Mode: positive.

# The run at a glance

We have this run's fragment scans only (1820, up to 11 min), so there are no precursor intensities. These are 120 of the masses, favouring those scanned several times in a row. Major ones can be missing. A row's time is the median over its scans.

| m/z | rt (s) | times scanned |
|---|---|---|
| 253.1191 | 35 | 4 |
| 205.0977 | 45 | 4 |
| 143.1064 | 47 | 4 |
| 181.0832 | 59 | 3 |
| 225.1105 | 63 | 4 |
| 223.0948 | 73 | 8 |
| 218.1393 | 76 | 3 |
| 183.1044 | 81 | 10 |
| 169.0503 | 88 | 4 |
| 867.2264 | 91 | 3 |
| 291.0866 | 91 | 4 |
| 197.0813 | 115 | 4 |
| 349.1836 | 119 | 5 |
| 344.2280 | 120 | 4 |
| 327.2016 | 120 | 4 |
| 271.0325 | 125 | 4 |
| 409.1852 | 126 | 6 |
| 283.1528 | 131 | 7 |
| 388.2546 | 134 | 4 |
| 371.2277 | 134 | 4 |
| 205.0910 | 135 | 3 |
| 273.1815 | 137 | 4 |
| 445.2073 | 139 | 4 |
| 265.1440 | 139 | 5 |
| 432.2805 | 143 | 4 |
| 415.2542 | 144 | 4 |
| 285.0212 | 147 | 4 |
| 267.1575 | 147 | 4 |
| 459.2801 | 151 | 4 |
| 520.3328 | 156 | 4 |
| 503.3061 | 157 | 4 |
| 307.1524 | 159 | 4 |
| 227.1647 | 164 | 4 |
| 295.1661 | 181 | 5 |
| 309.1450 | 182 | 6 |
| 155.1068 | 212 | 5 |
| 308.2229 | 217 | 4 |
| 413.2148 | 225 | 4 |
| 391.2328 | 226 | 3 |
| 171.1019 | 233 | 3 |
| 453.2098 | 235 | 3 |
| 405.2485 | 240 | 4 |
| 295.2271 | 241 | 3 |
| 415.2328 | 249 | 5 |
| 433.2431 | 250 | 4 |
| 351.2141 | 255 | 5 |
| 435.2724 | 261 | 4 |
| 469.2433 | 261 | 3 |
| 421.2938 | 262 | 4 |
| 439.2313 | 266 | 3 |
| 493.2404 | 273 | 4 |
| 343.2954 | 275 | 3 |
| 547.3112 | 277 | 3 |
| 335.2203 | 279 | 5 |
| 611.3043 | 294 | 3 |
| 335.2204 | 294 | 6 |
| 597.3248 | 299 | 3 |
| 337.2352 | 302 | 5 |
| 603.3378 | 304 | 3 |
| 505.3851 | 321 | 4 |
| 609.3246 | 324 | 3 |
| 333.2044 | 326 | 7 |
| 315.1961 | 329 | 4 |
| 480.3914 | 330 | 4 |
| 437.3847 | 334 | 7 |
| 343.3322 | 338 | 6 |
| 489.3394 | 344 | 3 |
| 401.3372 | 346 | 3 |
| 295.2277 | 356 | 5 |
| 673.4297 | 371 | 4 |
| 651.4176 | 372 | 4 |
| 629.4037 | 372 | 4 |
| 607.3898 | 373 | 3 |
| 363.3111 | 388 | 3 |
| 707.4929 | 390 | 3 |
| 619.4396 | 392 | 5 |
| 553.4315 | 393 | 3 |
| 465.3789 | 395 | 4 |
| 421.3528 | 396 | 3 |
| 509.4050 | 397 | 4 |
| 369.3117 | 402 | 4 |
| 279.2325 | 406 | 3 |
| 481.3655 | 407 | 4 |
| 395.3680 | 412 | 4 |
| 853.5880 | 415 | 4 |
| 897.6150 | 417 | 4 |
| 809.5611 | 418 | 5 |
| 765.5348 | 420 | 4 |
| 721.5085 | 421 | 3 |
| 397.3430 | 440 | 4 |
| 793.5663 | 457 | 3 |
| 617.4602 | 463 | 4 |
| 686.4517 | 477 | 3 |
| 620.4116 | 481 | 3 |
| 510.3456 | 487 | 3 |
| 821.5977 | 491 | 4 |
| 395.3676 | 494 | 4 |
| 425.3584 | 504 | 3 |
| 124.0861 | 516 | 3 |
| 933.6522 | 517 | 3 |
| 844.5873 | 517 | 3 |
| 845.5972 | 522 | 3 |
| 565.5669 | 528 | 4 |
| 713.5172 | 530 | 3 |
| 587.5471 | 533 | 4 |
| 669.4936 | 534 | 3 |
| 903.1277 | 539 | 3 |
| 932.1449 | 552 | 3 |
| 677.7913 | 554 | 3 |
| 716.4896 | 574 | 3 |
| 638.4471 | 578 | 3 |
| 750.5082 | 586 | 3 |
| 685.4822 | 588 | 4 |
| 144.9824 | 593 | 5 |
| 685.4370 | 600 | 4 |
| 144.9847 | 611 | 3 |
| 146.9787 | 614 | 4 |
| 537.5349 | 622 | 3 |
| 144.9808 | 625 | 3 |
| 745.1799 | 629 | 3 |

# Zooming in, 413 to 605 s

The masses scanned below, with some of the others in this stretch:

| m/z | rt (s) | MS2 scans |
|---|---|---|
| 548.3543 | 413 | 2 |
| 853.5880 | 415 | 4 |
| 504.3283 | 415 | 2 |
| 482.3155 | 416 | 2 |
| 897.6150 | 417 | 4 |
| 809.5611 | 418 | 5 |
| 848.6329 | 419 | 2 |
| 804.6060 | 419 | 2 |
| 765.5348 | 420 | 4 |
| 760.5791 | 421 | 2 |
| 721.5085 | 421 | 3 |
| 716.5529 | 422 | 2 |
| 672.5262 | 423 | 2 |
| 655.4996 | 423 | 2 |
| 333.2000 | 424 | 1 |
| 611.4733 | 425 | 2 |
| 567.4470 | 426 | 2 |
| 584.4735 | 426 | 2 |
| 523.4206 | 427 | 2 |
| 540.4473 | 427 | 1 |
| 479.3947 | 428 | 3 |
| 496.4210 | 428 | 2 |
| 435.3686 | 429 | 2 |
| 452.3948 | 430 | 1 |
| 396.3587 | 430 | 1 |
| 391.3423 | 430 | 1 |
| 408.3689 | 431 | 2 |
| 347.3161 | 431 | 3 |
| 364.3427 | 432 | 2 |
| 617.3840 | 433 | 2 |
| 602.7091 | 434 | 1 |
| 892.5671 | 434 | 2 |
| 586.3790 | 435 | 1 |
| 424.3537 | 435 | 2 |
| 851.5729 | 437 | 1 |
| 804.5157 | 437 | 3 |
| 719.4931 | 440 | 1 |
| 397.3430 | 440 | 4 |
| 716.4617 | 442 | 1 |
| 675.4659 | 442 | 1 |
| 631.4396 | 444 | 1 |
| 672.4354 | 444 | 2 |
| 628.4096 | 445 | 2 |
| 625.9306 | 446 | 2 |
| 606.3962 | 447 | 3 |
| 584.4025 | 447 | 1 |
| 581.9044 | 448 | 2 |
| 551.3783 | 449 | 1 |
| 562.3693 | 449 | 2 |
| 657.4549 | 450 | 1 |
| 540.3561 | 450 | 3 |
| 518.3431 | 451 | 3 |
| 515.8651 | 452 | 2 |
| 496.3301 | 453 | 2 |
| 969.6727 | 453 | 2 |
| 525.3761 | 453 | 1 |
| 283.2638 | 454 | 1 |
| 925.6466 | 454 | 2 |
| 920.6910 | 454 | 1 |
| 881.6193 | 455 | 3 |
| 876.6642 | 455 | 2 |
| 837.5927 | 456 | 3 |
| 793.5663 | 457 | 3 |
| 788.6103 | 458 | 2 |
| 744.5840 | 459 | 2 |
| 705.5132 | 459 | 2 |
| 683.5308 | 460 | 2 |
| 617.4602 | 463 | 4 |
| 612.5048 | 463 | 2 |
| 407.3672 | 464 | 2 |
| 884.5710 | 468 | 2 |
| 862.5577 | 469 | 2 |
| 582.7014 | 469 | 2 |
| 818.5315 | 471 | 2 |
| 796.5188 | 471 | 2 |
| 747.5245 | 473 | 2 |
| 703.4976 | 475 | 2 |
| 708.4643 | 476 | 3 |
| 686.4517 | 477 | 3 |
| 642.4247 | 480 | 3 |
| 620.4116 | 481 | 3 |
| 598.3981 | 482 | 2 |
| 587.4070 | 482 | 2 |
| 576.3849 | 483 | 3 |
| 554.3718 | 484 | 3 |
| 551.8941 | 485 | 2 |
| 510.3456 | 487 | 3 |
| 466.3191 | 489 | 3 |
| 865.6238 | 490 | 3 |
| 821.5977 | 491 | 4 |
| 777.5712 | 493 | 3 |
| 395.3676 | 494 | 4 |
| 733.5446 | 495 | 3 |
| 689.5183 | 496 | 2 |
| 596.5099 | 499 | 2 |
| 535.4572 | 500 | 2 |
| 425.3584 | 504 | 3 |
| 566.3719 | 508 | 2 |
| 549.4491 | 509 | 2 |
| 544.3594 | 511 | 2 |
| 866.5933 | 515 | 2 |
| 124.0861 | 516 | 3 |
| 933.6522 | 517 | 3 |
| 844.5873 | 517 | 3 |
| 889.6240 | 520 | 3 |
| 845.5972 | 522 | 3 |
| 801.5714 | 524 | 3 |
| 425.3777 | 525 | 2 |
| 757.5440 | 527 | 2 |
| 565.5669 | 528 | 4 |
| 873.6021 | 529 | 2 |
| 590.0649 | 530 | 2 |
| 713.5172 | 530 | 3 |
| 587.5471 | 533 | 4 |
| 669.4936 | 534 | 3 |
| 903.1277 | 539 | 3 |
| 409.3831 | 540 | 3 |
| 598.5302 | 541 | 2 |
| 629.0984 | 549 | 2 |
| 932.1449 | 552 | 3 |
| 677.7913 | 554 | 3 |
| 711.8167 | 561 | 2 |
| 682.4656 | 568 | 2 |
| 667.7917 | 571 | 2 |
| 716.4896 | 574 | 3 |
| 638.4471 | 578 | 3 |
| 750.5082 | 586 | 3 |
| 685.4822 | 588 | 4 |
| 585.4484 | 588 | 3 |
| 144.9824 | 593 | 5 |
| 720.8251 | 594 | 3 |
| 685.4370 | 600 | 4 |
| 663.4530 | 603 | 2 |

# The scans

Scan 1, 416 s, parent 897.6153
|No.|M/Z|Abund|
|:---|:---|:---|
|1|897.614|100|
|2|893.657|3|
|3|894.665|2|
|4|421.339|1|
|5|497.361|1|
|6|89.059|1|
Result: Best ion formula, uncertain: C44H90NaO16+. This ion alone may not settle the call.

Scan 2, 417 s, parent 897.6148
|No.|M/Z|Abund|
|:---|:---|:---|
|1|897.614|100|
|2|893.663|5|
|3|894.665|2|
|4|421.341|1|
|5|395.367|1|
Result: Best ion formula, uncertain: C44H90NaO16+. This ion alone may not settle the call.

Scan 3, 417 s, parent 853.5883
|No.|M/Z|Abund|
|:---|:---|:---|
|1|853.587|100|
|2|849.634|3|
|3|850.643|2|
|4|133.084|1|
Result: Best ion formula, uncertain: C42H86NaO15+. This ion alone may not settle the call.

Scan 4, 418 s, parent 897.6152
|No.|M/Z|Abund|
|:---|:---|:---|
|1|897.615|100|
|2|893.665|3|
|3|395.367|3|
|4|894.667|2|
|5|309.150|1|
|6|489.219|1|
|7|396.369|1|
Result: Best ion formula, uncertain: C44H90NaO16+. This ion alone may not settle the call.

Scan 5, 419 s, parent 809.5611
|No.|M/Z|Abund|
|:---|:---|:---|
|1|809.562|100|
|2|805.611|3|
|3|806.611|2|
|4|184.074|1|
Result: Best ion formula, uncertain: C40H82NaO14+. This ion alone may not settle the call.

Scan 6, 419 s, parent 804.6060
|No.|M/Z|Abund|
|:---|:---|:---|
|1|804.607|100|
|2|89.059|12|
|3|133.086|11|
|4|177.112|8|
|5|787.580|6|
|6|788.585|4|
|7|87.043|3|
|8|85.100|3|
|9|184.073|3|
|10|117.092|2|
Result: C40H86NO14+; most likely C40H82O14 as [M+NH4]+. No structure assigned. This scan alone may not settle the call.
Candidates for C40H82O14 [M+NH4]+, with the chance of each:
  CCCCCCCCCCCCCCOCCOCCOCCOCCOCCOCCOCCOCCOCCOCCOCCOCCOCCO (23%)
  not listed (77%)
Peaks:
  87.043: C4H7O2+
  117.092: C6H13O2+
  133.086: C6H13O3+
  177.112: C8H17O4+
  787.580: C40H83O14+ loss of NH3
  804.607: precursor

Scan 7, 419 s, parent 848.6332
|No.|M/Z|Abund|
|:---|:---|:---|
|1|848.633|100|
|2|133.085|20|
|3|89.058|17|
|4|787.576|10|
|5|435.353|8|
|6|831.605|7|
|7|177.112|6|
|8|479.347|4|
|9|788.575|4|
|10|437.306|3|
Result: Best ion formula, uncertain: C42H90NO15+. This scan alone may not settle the call.

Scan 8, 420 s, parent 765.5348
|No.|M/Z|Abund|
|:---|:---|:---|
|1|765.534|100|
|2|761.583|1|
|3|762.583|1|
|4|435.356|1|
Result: Best ion formula, uncertain: C38H78NaO13+. This ion alone may not settle the call.

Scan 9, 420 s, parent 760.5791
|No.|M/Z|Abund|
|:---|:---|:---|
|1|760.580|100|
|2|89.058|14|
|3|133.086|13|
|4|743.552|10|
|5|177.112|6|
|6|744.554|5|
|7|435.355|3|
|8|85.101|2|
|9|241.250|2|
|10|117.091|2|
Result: Ion formula C38H82NO13+; adduct and structure open. Likely class: Organooxygen compounds.
Peaks:
  85.101: C6H13+
  117.091: C6H13O2+
  133.086: C6H13O3+
  177.112: C8H17O4+
  743.552: C38H79O13+ loss of NH3
  760.580: precursor

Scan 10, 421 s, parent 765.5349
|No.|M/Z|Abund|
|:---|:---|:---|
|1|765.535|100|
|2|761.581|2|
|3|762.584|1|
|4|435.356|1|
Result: Best ion formula, uncertain: C38H78NaO13+. This ion alone may not settle the call.

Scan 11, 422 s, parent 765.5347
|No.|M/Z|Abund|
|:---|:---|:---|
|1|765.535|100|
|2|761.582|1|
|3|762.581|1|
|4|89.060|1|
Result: Ion formula C38H78NaO13+; adduct and structure open. This ion alone may not settle the call.

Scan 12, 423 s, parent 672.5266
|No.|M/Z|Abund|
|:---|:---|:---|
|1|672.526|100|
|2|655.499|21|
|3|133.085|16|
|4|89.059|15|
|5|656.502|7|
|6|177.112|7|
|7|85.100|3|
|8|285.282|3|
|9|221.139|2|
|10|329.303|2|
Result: Best ion formula, uncertain: C34H74NO11+. This scan alone may not settle the call.
Candidates for C34H70O11 [M+NH4]+, with the chance of each:
  CCCCCCCCCCCCCCOCCOCCOCCOCCOCCOCCOCCOCCOCCOCCO (15%)
  not listed (85%)
Peaks:
  133.085: C6H13O3+
  177.112: C8H17O4+
  221.139: C10H21O5+
  655.499: C34H71O11+ loss of NH3
  672.526: precursor

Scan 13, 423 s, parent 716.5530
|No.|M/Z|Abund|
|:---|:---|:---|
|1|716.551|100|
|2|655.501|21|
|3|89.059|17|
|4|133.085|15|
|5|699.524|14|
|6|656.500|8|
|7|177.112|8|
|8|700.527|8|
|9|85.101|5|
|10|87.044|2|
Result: Best ion formula, uncertain: C36H78NO12+. This scan alone may not settle the call.
Candidates for C36H74O12 [M+NH4]+, with the chance of each:
  CCCCCCCCCCCCCCOCCOCCOCCOCCOCCOCCOCCOCCOCCOCCOCCO (14%)
  not listed (86%)
Peaks:
  85.101: C6H13+
  87.044: C4H7O2+
  133.085: C6H13O3+
  177.112: C8H17O4+
  655.501: C34H71O11+ loss of C2H7NO
  699.524: C36H75O12+ loss of NH3
  716.551: precursor

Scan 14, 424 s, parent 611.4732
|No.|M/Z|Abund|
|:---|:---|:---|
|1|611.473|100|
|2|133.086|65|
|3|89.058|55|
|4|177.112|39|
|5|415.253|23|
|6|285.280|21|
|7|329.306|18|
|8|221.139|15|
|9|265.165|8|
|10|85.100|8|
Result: Likely CCCCCCCCCCCCCCOCCOCCOCCOCCOCCOCCOCCOCCOCCO or a close isomer (C32H66O10, [M+H]+). Likely class: Organooxygen compounds.
Peaks:
  133.086: C6H13O3+
  177.112: C8H17O4+
  221.139: C10H21O5+
  265.165: C12H25O6+
  285.280: C18H37O2+
  329.306: C20H41O3+
  415.253: C18H39O10+
  611.473: precursor

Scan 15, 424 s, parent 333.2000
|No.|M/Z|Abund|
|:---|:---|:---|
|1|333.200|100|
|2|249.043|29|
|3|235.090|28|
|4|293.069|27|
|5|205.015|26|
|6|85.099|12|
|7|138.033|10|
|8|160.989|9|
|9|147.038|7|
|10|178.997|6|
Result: Probably not a sample metabolite as such: calcium adduct ion, CaC13H33N4OS+.

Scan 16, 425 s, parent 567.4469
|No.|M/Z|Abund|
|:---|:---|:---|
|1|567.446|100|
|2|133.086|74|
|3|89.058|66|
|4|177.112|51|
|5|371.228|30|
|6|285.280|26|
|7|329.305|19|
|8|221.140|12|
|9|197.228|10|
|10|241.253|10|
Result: C30H63O9+; most likely C30H62O9 as [M+H]+. No structure assigned. Likely class: Organooxygen compounds.
Candidates for C30H62O9 [M+H]+, with the chance of each:
  CCCCCCCCCCCCCCOCCOCCOCCOCCOCCOCCOCCOCCO (49%)
  not listed (51%)
Peaks:
  133.086: C6H13O3+
  177.112: C8H17O4+
  241.253: C16H33O+
  285.280: C18H37O2+
  329.305: C20H41O3+
  371.228: C16H35O9+
  567.446: precursor

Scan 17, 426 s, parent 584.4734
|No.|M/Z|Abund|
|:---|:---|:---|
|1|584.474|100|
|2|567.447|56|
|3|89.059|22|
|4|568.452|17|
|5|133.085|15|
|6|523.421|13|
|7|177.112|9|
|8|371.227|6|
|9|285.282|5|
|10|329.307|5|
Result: Comes out with scan 16, and the two masses fit one molecule, C30H62O9, as [M+H]+ there and [M+NH4]+ here. Tentatively CCCCCCCCCCCCCCOCCOCCOCCOCCOCCOCCOCCOCCO or a related isomer (C30H62O9, [M+NH4]+). This scan alone may not settle the call.
Peaks:
  89.059: C4H9O2+
  177.112: C8H17O4+
  371.227: C16H35O9+
  523.421: C28H59O8+ loss of C2H7NO
  567.447: C30H63O9+ loss of NH3
  584.474: precursor

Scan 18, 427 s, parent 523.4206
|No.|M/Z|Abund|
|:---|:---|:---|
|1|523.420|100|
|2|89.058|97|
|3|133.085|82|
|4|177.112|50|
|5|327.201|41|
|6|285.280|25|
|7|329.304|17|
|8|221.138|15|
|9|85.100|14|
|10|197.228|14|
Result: C28H59O8+; most likely C28H58O8 as [M+H]+. No structure assigned. Likely class: Organooxygen compounds.
Candidates for C28H58O8 [M+H]+, with the chance of each:
  CCCCCCCCCCCCCCOCCOCCOCCOCCOCCOCCOCCO (45%)
  not listed (55%)
Peaks:
  85.100: C6H13+
  285.280: C18H37O2+
  327.201: C14H31O8+
  329.304: C20H41O3+
  523.420: precursor

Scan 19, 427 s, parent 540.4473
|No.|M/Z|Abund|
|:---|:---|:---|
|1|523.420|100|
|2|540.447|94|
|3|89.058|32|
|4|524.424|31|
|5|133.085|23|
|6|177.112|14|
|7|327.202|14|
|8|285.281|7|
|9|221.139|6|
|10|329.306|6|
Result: Elutes with scan 18, and the two masses fit one molecule, C28H58O8, as [M+H]+ there and [M+NH4]+ here. So this ion is probably C28H62NO8+.
Candidates for C28H58O8 [M+NH4]+, with the chance of each:
  CCCCCCCCCCCCCCOCCOCCOCCOCCOCCOCCOCCO (52%)
  not listed (48%)
Peaks:
  327.202: C14H31O8+
  523.420: C28H59O8+ loss of NH3
  540.447: precursor

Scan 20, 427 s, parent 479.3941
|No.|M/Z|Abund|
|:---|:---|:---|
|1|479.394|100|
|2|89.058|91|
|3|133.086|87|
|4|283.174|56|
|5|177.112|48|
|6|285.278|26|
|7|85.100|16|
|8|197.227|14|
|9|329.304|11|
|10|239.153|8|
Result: C26H55O7+; most likely C26H54O7 as [M+H]+. No structure assigned. Likely class: Organooxygen compounds.
Candidates for C26H54O7 [M+H]+, with the chance of each:
  3,6,9,12,15,18-Hexaoxadotriacontan-1-ol, CCCCCCCCCCCCCCOCCOCCOCCOCCOCCOCCO (47%)
  not listed (53%)
Peaks:
  197.227: C14H29+
  283.174: C12H27O7+
  285.278: C18H37O2+
  479.394: precursor

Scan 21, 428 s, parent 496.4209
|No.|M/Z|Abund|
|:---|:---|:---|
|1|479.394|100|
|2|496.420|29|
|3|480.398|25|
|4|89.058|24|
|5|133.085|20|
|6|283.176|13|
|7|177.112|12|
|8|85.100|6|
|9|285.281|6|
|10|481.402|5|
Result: Comes out with scan 20, and together they fit one molecule, C26H54O7, as [M+H]+ there and [M+NH4]+ here. Tentatively 3,6,9,12,15,18-Hexaoxadotriacontan-1-ol, CCCCCCCCCCCCCCOCCOCCOCCOCCOCCOCCO or a related isomer (C26H54O7, [M+NH4]+). Likely class: Organooxygen compounds.
Peaks:
  283.176: C12H27O7+
  479.394: C26H55O7+ loss of NH3
  496.420: precursor

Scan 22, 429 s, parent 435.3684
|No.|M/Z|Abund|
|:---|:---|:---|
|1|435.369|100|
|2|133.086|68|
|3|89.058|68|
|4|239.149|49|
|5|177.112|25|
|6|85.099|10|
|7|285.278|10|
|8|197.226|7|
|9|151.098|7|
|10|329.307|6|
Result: C24H51O6+; most likely C24H50O6 as [M+H]+. No structure assigned. Likely class: Organooxygen compounds.
Candidates for C24H50O6 [M+H]+, with the chance of each:
  CCCCCCCCCCCCCCOCCOCCOCCOCCOCCO (47%)
  not listed (53%)
Peaks:
  151.098: C6H15O4+
  197.226: C14H29+
  239.149: C10H23O6+
  285.278: C18H37O2+
  435.369: precursor

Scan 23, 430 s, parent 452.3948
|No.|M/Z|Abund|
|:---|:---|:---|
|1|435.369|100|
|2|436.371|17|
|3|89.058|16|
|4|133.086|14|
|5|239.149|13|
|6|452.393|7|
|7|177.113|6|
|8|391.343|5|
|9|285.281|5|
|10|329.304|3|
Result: Elutes with scan 22, and together they fit one molecule, C24H50O6, as [M+H]+ there and [M+NH4]+ here. Tentatively CCCCCCCCCCCCCCOCCOCCOCCOCCOCCO or a related isomer (C24H50O6, [M+NH4]+). Likely class: Organooxygen compounds.
Peaks:
  239.149: C10H23O6+
  391.343: C22H47O5+ loss of C2H7NO
  435.369: C24H51O6+ loss of NH3
  452.393: precursor

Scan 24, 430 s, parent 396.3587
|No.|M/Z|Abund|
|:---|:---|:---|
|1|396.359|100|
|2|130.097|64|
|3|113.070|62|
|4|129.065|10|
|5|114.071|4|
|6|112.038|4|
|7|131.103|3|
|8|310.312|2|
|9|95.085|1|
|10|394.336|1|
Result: Best ion formula, uncertain: C23H46N3O2+. This scan alone may not settle the call.

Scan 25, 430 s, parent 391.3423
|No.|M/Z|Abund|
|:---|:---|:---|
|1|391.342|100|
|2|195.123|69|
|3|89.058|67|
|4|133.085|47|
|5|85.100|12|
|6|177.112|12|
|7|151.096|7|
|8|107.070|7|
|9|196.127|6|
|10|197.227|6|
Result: C22H47O5+; most likely C22H46O5 as [M+H]+. No structure assigned. Likely class: Organooxygen compounds.
Candidates for C22H46O5 [M+H]+, with the chance of each:
  2-[2-[2-(2-tetradecoxyethoxy)ethoxy]ethoxy]ethanol, CCCCCCCCCCCCCCOCCOCCOCCOCCO (48%)
  not listed (52%)
Peaks:
  107.070: C4H11O3+
  151.096: C6H15O4+
  195.123: C8H19O5+
  197.227: C14H29+
  391.342: precursor

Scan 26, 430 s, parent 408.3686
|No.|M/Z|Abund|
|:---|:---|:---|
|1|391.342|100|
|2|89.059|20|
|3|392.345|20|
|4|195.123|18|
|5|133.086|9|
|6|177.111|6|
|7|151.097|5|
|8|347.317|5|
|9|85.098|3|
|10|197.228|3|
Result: Appears at about the same time as scan 25, and together they fit one molecule, C22H46O5, as [M+H]+ there and [M+NH4]+ here. That would make the ion C22H50NO5+.
Peaks:
  151.097: C6H15O4+
  195.123: C8H19O5+
  347.317: C20H43O4+ loss of C2H7NO
  391.342: C22H47O5+ loss of NH3

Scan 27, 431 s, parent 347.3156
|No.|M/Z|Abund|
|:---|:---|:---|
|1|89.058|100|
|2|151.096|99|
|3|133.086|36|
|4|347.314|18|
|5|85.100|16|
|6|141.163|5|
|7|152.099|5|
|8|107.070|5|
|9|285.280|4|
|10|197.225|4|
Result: C20H43O4+; most likely C20H42O4 as [M+H]+. No structure assigned. This scan alone may not settle the call.
Candidates for C20H42O4 [M+H]+, with the chance of each:
  2-[2-(2-tetradecoxyethoxy)ethoxy]ethanol, CCCCCCCCCCCCCCOCCOCCOCCO (35%)
  2-[2-(2-tetradecan-5-yloxyethoxy)ethoxy]ethanol, CCCCCCCCCC(CCCC)OCCOCCOCCO (3%)
  not listed (62%)
Peaks:
  107.070: C4H11O3+
  151.096: C6H15O4+
  347.314: precursor

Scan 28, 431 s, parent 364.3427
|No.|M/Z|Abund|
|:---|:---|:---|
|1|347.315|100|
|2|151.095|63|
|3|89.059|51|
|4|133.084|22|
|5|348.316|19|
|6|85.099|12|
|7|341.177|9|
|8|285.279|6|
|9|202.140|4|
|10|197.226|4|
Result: Comes out with scan 27, and together they fit one molecule, C20H42O4, as [M+H]+ there and [M+NH4]+ here. That would make the ion C20H46NO4+.

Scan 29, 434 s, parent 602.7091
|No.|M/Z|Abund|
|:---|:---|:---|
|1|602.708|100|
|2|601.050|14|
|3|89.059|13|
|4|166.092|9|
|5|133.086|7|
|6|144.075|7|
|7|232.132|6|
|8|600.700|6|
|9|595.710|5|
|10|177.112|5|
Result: By mass alone: 133.086 C6H13O3+, 89.059 C4H9O2+. No formula scored well. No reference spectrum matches.

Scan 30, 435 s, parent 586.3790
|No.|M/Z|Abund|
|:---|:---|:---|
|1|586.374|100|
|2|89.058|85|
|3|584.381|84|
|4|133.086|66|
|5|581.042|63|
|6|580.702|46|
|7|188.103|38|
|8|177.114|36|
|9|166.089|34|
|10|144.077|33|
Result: By mass alone: 144.077 C5H10N3O2+, 133.086 C6H13O3+. No formula scored well. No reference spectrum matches.

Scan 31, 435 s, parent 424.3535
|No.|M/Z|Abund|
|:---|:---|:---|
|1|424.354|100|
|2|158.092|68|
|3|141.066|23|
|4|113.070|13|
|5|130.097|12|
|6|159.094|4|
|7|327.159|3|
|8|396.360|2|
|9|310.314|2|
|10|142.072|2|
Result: Best ion formula, uncertain: C24H46N3O3+. This scan alone may not settle the call.
Peaks:
  113.070: C5H9N2O+
  130.097: C5H12N3O+
  141.066: C6H9N2O2+
  158.092: C6H12N3O2+
  424.354: precursor

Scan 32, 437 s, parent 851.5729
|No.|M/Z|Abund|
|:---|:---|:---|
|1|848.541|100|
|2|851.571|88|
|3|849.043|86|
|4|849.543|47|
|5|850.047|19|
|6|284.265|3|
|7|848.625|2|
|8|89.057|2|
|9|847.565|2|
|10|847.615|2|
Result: Best ion formula, uncertain: C42H84NaO15+. This ion alone may not settle the call.

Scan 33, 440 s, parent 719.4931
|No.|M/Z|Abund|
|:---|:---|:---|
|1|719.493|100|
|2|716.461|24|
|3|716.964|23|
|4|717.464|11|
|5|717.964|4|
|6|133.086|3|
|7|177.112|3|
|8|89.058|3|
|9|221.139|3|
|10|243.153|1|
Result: Best ion formula, uncertain: C36H72NaO12+.

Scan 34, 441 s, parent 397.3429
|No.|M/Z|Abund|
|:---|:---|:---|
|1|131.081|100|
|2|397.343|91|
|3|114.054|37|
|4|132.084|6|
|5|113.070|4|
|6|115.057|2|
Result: C23H45N2O3+; most likely C23H44N2O3 as [M+H]+. No structure assigned.
Candidates for C23H44N2O3 [M+H]+, with the chance of each:
  CCCCCCCCCCCCCCCCCC(=O)NCCN1CCOC1=O (in silico) (16%)
  not listed (84%)
Peaks:
  113.070: C5H9N2O+
  114.054: C5H8NO2+
  131.081: C5H11N2O2+
  397.343: precursor

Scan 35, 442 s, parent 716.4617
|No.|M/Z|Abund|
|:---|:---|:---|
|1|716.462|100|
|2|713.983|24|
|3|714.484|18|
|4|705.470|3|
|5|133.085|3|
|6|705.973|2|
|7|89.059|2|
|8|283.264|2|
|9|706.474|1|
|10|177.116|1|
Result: Best ion formula, uncertain: C34H70NO12S+. This scan alone may not settle the call.

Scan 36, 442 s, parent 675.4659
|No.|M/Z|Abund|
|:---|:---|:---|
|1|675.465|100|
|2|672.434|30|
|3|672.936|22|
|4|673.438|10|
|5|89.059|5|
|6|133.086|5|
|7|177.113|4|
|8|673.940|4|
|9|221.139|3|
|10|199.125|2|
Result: Best ion formula, uncertain: C34H68NaO11+.

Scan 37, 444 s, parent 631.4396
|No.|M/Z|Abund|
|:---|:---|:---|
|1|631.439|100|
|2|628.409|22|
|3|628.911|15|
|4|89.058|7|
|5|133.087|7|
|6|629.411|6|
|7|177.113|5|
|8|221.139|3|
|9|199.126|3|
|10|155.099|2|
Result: Best ion formula, uncertain: C32H64NaO10+.

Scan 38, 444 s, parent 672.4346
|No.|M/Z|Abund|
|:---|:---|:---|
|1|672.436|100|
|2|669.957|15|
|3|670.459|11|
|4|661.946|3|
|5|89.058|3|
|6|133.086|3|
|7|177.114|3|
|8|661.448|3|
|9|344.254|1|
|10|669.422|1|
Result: By mass alone: 133.086 C6H13O3+. No formula scored well. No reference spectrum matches.

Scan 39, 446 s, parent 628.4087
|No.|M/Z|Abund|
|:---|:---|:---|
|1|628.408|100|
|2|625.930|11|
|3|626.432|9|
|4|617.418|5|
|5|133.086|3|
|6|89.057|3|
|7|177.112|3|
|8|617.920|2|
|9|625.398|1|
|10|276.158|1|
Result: Best ion formula, uncertain: C30H62NO10S+. This scan alone may not settle the call.

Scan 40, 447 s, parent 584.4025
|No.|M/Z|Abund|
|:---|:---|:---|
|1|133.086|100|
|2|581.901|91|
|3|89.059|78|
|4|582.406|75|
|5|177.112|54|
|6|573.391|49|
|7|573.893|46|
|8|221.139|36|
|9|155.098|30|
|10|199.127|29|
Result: Best ion formula, uncertain: C28H58NO11+. This spectrum alone may not be enough to confirm it.

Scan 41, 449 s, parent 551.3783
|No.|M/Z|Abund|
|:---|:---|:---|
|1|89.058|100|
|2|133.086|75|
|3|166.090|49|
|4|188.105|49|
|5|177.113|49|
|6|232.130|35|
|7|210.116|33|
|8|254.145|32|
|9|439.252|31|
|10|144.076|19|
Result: By mass alone: 144.076 C5H10N3O2+, 133.086 C6H13O3+. No formula scored well. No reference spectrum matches.

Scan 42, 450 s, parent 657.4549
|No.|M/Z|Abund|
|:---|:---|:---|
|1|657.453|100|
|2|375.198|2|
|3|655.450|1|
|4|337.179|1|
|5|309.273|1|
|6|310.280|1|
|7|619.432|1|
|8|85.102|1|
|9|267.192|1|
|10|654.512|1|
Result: Best ion formula, uncertain: C34H66NaO10+. This scan alone may not settle the call.

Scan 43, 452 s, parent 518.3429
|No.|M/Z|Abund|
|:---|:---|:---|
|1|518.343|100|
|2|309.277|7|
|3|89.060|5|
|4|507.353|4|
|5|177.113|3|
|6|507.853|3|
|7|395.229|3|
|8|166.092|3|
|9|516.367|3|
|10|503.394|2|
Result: By mass alone: 89.060 C4H9O2+. No formula scored well. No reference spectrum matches.

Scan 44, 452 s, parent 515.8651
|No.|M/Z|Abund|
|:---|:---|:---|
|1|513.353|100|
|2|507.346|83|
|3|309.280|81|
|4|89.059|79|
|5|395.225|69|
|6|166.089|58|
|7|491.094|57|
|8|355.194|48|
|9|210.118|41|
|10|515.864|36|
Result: By mass alone: 89.059 C4H9O2+. No formula scored well. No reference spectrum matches.

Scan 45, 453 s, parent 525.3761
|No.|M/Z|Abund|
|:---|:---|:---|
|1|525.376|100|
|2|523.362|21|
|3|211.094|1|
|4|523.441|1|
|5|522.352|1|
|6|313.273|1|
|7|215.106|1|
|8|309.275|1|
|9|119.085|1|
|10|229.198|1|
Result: C28H54NaO7+; most likely C28H54O7 as [M+Na]+. No structure assigned.

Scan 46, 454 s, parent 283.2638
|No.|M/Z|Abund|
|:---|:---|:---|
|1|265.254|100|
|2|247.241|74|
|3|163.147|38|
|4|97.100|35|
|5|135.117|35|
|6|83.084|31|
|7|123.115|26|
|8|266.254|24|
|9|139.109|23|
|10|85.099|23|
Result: Ion formula C18H35O2+; adduct and structure open. This scan alone may not settle the call.

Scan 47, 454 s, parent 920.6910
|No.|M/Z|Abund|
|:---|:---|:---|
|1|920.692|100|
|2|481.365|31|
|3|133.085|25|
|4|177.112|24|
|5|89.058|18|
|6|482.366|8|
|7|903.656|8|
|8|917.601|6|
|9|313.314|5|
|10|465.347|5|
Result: Best ion formula, uncertain: C46H98NO16+. This scan alone may not settle the call.

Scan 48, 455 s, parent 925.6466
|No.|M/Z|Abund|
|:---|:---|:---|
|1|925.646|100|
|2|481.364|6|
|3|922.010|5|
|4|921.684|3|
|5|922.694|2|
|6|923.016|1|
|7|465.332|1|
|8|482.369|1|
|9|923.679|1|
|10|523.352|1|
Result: Best ion formula, uncertain: C46H94NaO16+. This ion alone may not settle the call.

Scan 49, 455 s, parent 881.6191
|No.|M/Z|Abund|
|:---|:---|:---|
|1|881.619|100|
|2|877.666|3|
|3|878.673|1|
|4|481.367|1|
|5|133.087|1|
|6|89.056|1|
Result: Best ion formula, uncertain: C44H90NaO15+. This ion alone may not settle the call.

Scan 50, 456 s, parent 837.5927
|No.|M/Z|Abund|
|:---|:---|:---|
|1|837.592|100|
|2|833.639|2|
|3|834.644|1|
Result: Best ion formula, uncertain: C42H86NaO14+. This ion alone may not settle the call.

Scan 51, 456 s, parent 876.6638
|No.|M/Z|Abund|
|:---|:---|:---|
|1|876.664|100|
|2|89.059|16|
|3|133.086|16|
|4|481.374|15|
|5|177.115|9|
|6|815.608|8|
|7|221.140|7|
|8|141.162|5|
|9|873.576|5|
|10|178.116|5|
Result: Best ion formula, uncertain: C44H94NO15+. This scan alone may not settle the call.
Peaks:
  89.059: C4H9O2+
  133.086: C6H13O3+
  177.115: C11H15NO+•
  221.140: C10H21O5+
  481.374: C25H53O8+
  815.608: C42H87O14+ loss of C2H7NO
  876.664: precursor

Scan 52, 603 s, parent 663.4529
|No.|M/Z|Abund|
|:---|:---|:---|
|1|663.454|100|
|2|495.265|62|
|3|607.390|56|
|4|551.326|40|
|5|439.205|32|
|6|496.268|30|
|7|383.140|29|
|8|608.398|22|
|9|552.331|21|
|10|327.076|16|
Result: Putatively Tris(2,4-di-tert-butylphenyl)phosphate (C42H63O4P, [M+H]+): CC(C)(C)c1ccc(OP(=O)(Oc2ccc(C(C)(C)C)cc2C(C)(C)C)Oc2ccc(C(C)(C)C)cc2C(C)(C)C)c(C(C)(C)C)c1. Class: Organic acids and derivatives / Organic phosphoric acids and derivatives.
Peaks:
  383.140: C22H24O4P+
  439.205: C26H32O4P+
  495.265: C30H40O4P+
  607.390: C38H56O4P+ loss of C4H8
  608.398: C38H57O4P+•
  663.454: precursor

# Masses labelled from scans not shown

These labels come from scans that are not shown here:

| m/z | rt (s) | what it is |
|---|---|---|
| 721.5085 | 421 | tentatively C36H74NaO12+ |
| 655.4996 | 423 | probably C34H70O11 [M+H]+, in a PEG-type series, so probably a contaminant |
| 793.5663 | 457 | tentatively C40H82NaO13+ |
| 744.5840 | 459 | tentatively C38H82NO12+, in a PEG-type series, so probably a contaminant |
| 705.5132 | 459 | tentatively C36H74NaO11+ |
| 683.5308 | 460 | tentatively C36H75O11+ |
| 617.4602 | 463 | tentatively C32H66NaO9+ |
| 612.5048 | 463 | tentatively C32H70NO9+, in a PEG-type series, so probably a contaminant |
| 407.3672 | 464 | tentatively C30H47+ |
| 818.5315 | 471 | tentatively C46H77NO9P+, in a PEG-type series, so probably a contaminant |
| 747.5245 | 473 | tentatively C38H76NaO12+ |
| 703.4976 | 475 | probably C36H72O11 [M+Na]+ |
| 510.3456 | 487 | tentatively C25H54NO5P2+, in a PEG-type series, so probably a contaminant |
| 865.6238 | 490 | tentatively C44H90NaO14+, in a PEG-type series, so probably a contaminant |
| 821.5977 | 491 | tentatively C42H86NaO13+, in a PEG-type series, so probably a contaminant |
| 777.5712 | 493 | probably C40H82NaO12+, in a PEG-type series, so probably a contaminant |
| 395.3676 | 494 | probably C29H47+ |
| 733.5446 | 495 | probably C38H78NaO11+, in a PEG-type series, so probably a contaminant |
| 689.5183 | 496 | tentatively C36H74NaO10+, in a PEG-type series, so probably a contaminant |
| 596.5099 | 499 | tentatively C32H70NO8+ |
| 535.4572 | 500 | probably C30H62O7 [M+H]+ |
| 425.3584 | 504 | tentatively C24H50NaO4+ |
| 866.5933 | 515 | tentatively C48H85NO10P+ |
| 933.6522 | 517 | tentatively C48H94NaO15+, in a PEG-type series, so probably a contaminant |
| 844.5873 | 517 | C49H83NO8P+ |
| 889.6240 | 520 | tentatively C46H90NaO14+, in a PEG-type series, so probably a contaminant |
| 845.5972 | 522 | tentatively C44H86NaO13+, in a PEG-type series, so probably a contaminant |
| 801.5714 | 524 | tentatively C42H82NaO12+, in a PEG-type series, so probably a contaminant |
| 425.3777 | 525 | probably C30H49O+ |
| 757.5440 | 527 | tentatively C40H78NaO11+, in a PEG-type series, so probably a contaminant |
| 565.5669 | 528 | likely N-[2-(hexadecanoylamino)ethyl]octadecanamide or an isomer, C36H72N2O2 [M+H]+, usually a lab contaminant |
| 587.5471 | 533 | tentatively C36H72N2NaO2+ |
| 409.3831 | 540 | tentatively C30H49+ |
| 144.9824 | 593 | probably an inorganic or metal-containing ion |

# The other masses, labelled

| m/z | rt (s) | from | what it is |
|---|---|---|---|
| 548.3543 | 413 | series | probably a PEG-type polymer or detergent, in a series 44.026 Da apart in neutral mass |
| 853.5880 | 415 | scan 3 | tentatively C42H86NaO15+ |
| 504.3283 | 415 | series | probably a PEG-type polymer or detergent, in a series 44.026 Da apart in neutral mass |
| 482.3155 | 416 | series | probably a PEG-type polymer or detergent, in a series 44.026 Da apart in neutral mass |
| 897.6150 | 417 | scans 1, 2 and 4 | tentatively C44H90NaO16+ |
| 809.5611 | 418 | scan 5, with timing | probably [M+Na]+ of the molecule that gives 804.6060 (C40H82O14), in a PEG-type series, so probably a contaminant |
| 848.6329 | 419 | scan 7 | tentatively C42H90NO15+, in a PEG-type series, so probably a contaminant |
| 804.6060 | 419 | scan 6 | probably C40H82O14 [M+NH4]+, in a PEG-type series, so probably a contaminant |
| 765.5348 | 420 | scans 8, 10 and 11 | tentatively C38H78NaO13+ |
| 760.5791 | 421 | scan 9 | C38H82NO13+, in a PEG-type series, so probably a contaminant |
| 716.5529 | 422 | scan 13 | tentatively C36H78NO12+, in a PEG-type series, so probably a contaminant |
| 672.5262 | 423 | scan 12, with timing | probably [M+NH4]+ of the molecule that gives 655.4996 (C34H70O11), in a PEG-type series, so probably a contaminant |
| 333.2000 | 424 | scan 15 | probably a calcium adduct ion |
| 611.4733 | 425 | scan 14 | likely CCCCCCCCCCCCCCOCCOCCOCCOCCOCCOCCOCCOCCOCCO or an isomer, C32H66O10 [M+H]+, usually a lab contaminant |
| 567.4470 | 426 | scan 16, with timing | probably [M+H]+ of the molecule that gives 584.4735 (tentatively CCCCCCCCCCCCCCOCCOCCOCCOCCOCCOCCOCCOCCO or an isomer), usually a lab contaminant |
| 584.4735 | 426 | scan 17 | tentatively CCCCCCCCCCCCCCOCCOCCOCCOCCOCCOCCOCCOCCO or an isomer, C30H62O9 [M+NH4]+, usually a lab contaminant |
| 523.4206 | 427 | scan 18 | probably C28H58O8 [M+H]+, in a PEG-type series, so probably a contaminant |
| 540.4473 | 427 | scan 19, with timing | probably [M+NH4]+ of the molecule that gives 523.4206 (C28H58O8), in a PEG-type series, so probably a contaminant |
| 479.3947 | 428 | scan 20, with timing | probably [M+H]+ of the molecule that gives 496.4210 (tentatively 3,6,9,12,15,18-Hexaoxadotriacontan-1-ol or an isomer), usually a lab contaminant |
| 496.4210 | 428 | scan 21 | tentatively 3,6,9,12,15,18-Hexaoxadotriacontan-1-ol or an isomer, C26H54O7 [M+NH4]+, usually a lab contaminant |
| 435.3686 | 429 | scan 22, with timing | probably [M+H]+ of the molecule that gives 452.3948 (tentatively CCCCCCCCCCCCCCOCCOCCOCCOCCOCCO or an isomer), usually a lab contaminant |
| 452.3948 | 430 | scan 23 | tentatively CCCCCCCCCCCCCCOCCOCCOCCOCCOCCO or an isomer, C24H50O6 [M+NH4]+, usually a lab contaminant |
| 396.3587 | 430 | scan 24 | tentatively C23H46N3O2+ |
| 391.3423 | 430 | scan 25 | probably C22H46O5 [M+H]+, in a PEG-type series, so probably a contaminant |
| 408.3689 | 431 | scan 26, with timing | probably [M+NH4]+ of the molecule that gives 391.3423 (C22H46O5), in a PEG-type series, so probably a contaminant |
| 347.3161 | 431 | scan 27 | probably C20H42O4 [M+H]+, in a PEG-type series, so probably a contaminant |
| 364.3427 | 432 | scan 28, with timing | probably [M+NH4]+ of the molecule that gives 347.3161 (C20H42O4), in a PEG-type series, so probably a contaminant |
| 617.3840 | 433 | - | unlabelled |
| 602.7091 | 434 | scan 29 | unlabelled |
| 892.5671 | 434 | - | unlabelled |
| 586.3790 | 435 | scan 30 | unlabelled |
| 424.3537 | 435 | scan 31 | tentatively C24H46N3O3+ |
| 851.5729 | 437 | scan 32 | tentatively C42H84NaO15+ |
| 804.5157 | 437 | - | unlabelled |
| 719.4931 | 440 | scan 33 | tentatively C36H72NaO12+ |
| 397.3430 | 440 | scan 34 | probably C23H44N2O3 [M+H]+ |
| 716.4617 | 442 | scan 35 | tentatively C34H70NO12S+, in a PEG-type series, so probably a contaminant |
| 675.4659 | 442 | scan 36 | tentatively C34H68NaO11+ |
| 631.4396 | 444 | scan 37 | tentatively C32H64NaO10+ |
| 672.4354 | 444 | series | probably a PEG-type polymer or detergent, in a series 44.026 Da apart in neutral mass |
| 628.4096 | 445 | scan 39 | tentatively C30H62NO10S+, in a PEG-type series, so probably a contaminant |
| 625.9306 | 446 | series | probably a PEG-type polymer or detergent, in a series 44.026 Da apart in neutral mass |
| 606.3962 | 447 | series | probably a PEG-type polymer or detergent, in a series 44.026 Da apart in neutral mass |
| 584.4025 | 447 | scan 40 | tentatively C28H58NO11+ |
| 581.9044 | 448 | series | probably a PEG-type polymer or detergent, in a series 44.026 Da apart in neutral mass |
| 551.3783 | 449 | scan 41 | unlabelled |
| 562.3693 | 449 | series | probably a PEG-type polymer or detergent, in a series 44.026 Da apart in neutral mass |
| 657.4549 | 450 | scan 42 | tentatively C34H66NaO10+ |
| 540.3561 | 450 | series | probably a PEG-type polymer or detergent, in a series 44.026 Da apart in neutral mass |
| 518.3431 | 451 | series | probably a PEG-type polymer or detergent, in a series 44.026 Da apart in neutral mass |
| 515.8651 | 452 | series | probably a PEG-type polymer or detergent, in a series 44.026 Da apart in neutral mass |
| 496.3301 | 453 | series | probably a PEG-type polymer or detergent, in a series 44.026 Da apart in neutral mass |
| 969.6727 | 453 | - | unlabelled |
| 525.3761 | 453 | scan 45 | probably C28H54O7 [M+Na]+ |
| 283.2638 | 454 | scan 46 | probably C18H35O2+ |
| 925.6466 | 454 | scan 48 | tentatively C46H94NaO16+ |
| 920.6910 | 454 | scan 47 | tentatively C46H98NO16+, in a PEG-type series, so probably a contaminant |
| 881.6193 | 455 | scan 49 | tentatively C44H90NaO15+ |
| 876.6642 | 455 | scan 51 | tentatively C44H94NO15+, in a PEG-type series, so probably a contaminant |
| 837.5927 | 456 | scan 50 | tentatively C42H86NaO14+ |
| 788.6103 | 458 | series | probably a PEG-type polymer or detergent, in a series 44.026 Da apart in neutral mass |
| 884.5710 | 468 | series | probably a PEG-type polymer or detergent, in a series 44.026 Da apart in neutral mass |
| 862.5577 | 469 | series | probably a PEG-type polymer or detergent, in a series 44.026 Da apart in neutral mass |
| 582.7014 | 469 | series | probably a PEG-type polymer or detergent, in a series 44.026 Da apart in neutral mass |
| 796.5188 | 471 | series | probably a PEG-type polymer or detergent, in a series 44.026 Da apart in neutral mass |
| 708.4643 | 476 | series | probably a PEG-type polymer or detergent, in a series 44.026 Da apart in neutral mass |
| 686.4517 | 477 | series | probably a PEG-type polymer or detergent, in a series 44.026 Da apart in neutral mass |
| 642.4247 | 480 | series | probably a PEG-type polymer or detergent, in a series 44.026 Da apart in neutral mass |
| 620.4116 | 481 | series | probably a PEG-type polymer or detergent, in a series 44.026 Da apart in neutral mass |
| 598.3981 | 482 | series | probably a PEG-type polymer or detergent, in a series 44.026 Da apart in neutral mass |
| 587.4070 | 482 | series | probably a PEG-type polymer or detergent, in a series 44.026 Da apart in neutral mass |
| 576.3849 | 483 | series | probably a PEG-type polymer or detergent, in a series 44.026 Da apart in neutral mass |
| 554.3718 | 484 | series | probably a PEG-type polymer or detergent, in a series 44.026 Da apart in neutral mass |
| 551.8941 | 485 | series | probably a PEG-type polymer or detergent, in a series 44.026 Da apart in neutral mass |
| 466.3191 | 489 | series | probably a PEG-type polymer or detergent, in a series 44.026 Da apart in neutral mass |
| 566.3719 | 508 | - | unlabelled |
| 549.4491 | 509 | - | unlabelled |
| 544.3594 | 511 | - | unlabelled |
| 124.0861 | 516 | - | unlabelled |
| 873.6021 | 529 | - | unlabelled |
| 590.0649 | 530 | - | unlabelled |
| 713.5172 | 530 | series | probably a PEG-type polymer or detergent, in a series 44.026 Da apart in neutral mass |
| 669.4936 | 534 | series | probably a PEG-type polymer or detergent, in a series 44.026 Da apart in neutral mass |
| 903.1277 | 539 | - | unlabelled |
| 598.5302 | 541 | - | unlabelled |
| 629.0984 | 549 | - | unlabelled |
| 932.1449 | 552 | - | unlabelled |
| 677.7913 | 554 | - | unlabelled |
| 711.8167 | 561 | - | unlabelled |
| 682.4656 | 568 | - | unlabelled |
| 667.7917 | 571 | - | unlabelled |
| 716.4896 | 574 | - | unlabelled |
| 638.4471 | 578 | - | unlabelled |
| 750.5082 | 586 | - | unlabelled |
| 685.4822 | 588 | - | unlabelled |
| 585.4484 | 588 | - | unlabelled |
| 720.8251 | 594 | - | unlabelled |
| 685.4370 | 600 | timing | probably [M+Na]+ of the molecule that gives 663.4530 (putatively Tris(2,4-di-tert-butylphenyl)phosphate), usually a lab contaminant |
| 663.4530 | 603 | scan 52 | putatively Tris(2,4-di-tert-butylphenyl)phosphate, C42H63O4P [M+H]+, usually a lab contaminant |

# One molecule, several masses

- At 419 s, 2 masses probably come from one molecule, C40H82O14, in a PEG-type series, so probably a contaminant: 804.6060 [M+NH4]+ and 809.5611 [M+Na]+.
- At 423 s, 2 masses probably come from one molecule, C34H70O11, in a PEG-type series, so probably a contaminant: 655.4996 [M+H]+ and 672.5262 [M+NH4]+.
- At 426 s, 2 masses probably come from one molecule, tentatively CCCCCCCCCCCCCCOCCOCCOCCOCCOCCOCCOCCOCCO or an isomer (C30H62O9), usually a lab contaminant: 584.4735 [M+NH4]+ and 567.4470 [M+H]+.
- At 427 s, 2 masses probably come from one molecule, C28H58O8, in a PEG-type series, so probably a contaminant: 523.4206 [M+H]+ and 540.4473 [M+NH4]+.
- At 428 s, 2 masses probably come from one molecule, tentatively 3,6,9,12,15,18-Hexaoxadotriacontan-1-ol or an isomer (C26H54O7), usually a lab contaminant: 496.4210 [M+NH4]+ and 479.3947 [M+H]+.
- At 430 s, 2 masses probably come from one molecule, tentatively CCCCCCCCCCCCCCOCCOCCOCCOCCOCCO or an isomer (C24H50O6), usually a lab contaminant: 452.3948 [M+NH4]+ and 435.3686 [M+H]+.
- At 430 s, 2 masses probably come from one molecule, C22H46O5, in a PEG-type series, so probably a contaminant: 391.3423 [M+H]+ and 408.3689 [M+NH4]+.
- At 431 s, 2 masses probably come from one molecule, C20H42O4, in a PEG-type series, so probably a contaminant: 347.3161 [M+H]+ and 364.3427 [M+NH4]+.
- At 603 s, 2 masses probably come from one molecule, putatively Tris(2,4-di-tert-butylphenyl)phosphate (C42H63O4P), usually a lab contaminant: 663.4530 [M+H]+ and 685.4370 [M+Na]+.